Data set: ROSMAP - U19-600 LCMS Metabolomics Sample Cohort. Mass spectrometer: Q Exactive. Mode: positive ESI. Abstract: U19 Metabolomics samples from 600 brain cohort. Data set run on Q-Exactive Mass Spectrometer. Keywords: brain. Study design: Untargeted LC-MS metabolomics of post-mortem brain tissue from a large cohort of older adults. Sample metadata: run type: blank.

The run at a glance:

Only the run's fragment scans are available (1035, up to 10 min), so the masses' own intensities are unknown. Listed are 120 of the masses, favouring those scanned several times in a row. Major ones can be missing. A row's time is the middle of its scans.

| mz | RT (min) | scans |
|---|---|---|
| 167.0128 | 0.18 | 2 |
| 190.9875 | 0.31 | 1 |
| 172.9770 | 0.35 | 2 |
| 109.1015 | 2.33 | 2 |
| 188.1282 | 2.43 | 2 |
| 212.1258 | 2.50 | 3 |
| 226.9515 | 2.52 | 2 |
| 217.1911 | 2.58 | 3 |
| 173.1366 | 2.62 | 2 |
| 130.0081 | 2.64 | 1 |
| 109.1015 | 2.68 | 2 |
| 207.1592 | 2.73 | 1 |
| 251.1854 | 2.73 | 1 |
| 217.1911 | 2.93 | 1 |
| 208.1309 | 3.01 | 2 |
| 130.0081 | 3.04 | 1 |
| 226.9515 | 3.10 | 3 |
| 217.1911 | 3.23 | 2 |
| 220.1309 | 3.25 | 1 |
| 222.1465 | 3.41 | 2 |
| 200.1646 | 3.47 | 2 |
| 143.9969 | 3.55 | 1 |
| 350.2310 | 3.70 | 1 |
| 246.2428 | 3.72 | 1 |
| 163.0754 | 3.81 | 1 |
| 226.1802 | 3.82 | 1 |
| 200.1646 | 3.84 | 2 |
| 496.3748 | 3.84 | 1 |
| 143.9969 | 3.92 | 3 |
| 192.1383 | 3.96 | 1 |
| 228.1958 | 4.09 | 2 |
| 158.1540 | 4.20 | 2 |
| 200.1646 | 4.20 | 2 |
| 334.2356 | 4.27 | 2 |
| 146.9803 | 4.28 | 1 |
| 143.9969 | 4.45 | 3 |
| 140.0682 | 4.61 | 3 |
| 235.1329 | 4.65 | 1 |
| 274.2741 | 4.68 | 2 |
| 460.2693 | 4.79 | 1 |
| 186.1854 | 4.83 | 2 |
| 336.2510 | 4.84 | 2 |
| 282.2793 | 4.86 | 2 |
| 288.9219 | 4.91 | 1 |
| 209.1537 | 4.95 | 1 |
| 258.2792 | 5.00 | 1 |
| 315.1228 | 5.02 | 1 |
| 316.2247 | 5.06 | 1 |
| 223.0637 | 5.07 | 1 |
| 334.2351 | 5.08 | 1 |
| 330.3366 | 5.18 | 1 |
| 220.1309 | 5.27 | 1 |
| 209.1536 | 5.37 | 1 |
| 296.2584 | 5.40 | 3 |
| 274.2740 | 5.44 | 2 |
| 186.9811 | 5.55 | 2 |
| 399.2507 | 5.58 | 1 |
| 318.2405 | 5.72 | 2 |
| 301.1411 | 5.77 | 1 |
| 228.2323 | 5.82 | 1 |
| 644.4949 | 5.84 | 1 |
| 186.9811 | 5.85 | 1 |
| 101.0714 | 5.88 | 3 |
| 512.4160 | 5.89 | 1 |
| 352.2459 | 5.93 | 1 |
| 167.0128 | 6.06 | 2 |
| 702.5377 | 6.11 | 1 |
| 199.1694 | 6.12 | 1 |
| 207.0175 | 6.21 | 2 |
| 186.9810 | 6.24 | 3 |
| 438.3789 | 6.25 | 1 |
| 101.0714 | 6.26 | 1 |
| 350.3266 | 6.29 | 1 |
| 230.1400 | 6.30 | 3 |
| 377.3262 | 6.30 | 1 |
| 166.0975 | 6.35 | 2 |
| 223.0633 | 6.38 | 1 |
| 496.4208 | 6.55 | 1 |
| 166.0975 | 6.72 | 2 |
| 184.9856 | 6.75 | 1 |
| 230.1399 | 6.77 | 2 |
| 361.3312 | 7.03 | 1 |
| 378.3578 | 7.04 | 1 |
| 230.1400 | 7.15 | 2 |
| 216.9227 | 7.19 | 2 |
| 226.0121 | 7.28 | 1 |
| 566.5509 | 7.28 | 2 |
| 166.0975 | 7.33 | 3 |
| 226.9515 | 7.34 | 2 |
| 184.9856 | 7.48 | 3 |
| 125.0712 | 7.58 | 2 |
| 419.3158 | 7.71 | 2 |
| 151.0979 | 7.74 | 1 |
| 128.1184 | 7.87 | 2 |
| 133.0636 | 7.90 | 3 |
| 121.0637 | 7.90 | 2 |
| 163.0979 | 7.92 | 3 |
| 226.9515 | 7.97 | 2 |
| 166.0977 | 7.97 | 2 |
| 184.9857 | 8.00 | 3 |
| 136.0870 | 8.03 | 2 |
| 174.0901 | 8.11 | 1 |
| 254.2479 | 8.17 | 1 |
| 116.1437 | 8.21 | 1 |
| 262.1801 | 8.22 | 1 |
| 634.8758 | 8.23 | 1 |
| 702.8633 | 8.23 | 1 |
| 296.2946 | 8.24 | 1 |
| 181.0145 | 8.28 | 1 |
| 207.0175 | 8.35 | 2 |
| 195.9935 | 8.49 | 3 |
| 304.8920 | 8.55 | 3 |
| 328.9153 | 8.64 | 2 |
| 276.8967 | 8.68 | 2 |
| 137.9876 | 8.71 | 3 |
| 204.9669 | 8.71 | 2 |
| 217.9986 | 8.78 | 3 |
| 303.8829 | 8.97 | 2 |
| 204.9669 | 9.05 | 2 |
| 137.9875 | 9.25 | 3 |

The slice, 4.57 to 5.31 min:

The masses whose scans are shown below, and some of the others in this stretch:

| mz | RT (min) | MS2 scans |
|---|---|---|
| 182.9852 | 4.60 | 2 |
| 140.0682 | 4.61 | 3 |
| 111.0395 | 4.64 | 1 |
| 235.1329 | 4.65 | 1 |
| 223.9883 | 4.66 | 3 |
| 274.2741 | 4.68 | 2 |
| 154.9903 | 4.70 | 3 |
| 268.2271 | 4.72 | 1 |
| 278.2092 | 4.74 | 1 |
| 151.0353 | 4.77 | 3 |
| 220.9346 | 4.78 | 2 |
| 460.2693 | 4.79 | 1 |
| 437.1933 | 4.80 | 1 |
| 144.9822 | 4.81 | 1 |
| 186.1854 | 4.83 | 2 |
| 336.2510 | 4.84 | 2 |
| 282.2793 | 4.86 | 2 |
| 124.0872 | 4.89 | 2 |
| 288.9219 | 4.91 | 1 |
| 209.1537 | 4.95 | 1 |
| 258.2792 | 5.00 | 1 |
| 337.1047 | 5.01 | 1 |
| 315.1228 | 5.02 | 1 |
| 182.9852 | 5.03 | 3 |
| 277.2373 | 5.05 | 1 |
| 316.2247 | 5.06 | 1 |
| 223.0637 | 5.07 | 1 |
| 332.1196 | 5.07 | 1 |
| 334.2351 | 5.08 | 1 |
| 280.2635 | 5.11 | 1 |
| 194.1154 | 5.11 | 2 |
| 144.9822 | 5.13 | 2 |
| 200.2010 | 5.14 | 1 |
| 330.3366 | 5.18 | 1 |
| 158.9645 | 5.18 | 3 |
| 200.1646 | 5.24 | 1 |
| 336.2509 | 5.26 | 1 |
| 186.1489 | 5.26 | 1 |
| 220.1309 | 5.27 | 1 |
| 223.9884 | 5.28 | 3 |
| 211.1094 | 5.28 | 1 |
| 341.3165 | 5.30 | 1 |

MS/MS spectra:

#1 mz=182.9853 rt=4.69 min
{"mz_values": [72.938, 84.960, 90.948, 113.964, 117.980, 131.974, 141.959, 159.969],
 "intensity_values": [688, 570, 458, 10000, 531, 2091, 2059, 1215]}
Reads as inorganic or metal-containing ion. (p = 0.80)

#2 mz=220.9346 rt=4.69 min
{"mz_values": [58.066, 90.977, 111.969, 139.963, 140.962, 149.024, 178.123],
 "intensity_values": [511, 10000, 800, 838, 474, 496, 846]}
Reads as inorganic or metal-containing ion. (p = 0.80)

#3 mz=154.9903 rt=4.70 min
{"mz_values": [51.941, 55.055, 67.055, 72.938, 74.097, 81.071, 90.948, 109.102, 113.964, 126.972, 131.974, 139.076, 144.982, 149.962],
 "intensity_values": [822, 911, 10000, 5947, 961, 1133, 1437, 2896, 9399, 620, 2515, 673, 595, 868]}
Probably not a sample metabolite as such: iron adduct ion, FeC4H7N2O+. (p = 0.94)

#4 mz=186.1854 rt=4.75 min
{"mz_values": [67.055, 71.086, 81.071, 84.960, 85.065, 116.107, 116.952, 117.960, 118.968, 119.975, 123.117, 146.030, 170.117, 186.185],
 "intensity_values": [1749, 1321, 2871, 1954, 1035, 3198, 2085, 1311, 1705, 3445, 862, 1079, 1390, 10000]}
Ion C11H24NO+, likely [M+H]+ of C11H23NO; structure open.

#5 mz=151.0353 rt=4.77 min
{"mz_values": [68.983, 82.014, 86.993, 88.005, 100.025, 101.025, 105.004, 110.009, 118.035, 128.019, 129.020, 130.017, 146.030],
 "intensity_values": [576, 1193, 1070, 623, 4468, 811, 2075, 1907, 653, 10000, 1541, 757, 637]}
Probably not a sample metabolite as such: magnesium adduct ion, MgC5H7N2O2+. (p = 0.79)

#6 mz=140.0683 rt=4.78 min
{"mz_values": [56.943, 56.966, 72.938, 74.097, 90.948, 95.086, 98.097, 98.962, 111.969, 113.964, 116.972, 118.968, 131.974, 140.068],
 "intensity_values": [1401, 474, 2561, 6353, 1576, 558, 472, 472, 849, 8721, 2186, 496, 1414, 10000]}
No formula scored well. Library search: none.

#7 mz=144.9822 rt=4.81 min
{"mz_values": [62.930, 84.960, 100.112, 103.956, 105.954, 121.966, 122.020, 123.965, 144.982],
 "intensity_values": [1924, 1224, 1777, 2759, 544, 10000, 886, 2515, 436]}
Reads as inorganic or metal-containing ion. (p = 0.80)

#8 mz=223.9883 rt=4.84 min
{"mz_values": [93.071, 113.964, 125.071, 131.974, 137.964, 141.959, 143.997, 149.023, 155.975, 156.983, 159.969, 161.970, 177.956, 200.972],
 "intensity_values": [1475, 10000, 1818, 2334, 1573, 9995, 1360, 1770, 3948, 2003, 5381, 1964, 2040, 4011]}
Reads as inorganic or metal-containing ion. (p = 0.80)

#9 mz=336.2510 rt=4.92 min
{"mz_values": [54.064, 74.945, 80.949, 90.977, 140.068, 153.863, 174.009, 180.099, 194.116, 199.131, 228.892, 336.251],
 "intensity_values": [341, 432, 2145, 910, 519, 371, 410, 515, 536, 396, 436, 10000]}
Tentative composition C18H35NNaO3+. This scan alone may not settle the call.

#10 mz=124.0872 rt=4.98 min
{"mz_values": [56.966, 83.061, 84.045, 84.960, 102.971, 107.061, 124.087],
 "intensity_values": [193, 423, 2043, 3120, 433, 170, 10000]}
Tentative composition C6H10N3+. This scan alone may not settle the call.

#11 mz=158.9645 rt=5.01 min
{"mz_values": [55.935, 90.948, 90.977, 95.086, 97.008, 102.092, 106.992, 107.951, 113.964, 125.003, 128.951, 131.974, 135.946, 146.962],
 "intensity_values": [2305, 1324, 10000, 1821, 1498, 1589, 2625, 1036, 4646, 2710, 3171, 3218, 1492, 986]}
Reads as salt cluster ion. This scan alone may not settle the call. (p = 0.78)

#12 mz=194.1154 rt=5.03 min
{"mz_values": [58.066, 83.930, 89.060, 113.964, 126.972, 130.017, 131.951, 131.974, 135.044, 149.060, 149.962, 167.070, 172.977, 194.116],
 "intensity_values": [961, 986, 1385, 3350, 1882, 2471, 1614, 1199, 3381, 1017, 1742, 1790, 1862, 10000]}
Reads as inorganic or metal-containing ion. This scan alone may not settle the call. (p = 0.78)

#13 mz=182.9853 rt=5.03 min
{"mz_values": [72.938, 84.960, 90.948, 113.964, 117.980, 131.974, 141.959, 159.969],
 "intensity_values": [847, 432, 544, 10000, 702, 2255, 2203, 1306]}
Reads as inorganic or metal-containing ion. (p = 0.80)

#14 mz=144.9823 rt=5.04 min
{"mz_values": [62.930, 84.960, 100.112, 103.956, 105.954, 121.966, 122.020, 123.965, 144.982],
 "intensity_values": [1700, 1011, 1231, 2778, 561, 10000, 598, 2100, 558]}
Reads as inorganic or metal-containing ion. (p = 0.80)

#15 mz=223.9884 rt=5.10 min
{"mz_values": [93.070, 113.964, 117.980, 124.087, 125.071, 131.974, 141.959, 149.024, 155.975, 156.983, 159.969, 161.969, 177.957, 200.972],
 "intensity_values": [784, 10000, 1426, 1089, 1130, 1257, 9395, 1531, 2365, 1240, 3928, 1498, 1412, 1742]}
Reads as inorganic or metal-containing ion. (p = 0.80)

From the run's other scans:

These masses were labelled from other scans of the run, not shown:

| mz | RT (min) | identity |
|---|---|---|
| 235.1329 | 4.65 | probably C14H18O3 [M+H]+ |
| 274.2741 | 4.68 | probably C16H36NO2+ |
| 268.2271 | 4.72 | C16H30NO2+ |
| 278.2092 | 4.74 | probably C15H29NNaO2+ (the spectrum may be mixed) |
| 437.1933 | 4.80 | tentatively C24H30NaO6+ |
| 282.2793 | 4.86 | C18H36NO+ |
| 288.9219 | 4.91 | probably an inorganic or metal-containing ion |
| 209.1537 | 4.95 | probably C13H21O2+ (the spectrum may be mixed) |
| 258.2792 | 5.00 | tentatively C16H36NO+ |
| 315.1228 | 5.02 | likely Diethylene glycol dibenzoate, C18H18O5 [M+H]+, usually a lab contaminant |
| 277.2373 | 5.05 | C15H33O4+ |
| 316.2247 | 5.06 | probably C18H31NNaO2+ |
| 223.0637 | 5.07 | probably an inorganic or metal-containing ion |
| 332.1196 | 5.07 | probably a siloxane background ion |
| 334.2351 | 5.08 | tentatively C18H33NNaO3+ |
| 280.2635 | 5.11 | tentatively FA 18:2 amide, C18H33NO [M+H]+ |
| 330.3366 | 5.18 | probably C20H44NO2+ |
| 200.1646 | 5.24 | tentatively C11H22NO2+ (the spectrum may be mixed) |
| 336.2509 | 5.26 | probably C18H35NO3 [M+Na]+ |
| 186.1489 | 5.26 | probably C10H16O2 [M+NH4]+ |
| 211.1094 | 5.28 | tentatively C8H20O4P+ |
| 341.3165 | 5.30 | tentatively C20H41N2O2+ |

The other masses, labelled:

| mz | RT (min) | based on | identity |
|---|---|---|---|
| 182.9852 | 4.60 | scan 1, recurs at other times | probably an inorganic or metal-containing ion (perhaps background, or a peak's tail) |
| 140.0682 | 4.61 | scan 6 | not assigned |
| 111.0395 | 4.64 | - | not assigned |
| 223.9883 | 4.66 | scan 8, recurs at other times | probably an inorganic or metal-containing ion (perhaps background, or a peak's tail) |
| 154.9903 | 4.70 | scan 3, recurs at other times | probably an iron adduct ion (perhaps background, or a peak's tail) |
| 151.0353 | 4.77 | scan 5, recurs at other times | probably a magnesium adduct ion (perhaps background, or a peak's tail) |
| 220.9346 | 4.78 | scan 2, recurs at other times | probably an inorganic or metal-containing ion (perhaps background, or a peak's tail) |
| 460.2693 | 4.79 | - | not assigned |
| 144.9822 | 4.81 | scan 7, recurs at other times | probably an inorganic or metal-containing ion (perhaps background, or a peak's tail) |
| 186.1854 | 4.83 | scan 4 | probably C11H23NO [M+H]+ |
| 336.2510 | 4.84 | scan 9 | tentatively C18H35NNaO3+ |
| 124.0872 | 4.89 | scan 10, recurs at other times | tentatively C6H10N3+ (perhaps background, or a peak's tail) |
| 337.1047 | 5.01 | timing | probably [M+Na]+ of the molecule that gives 315.1228 (likely Diethylene glycol dibenzoate), usually a lab contaminant |
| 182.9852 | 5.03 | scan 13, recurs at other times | probably an inorganic or metal-containing ion (perhaps background, or a peak's tail) |
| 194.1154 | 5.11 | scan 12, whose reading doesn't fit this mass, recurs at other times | not assigned (perhaps background, or a peak's tail) |
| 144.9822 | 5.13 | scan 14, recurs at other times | probably an inorganic or metal-containing ion (perhaps background, or a peak's tail) |
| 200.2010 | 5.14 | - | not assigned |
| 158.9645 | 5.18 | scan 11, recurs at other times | probably a salt cluster ion (perhaps background, or a peak's tail) |
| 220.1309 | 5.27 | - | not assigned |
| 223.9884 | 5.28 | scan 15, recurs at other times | probably an inorganic or metal-containing ion (perhaps background, or a peak's tail) |

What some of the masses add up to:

- At 5.02 min, 2 masses probably come from one molecule, likely Diethylene glycol dibenzoate (C18H18O5), usually a lab contaminant: 315.1228 [M+H]+ and 337.1047 [M+Na]+.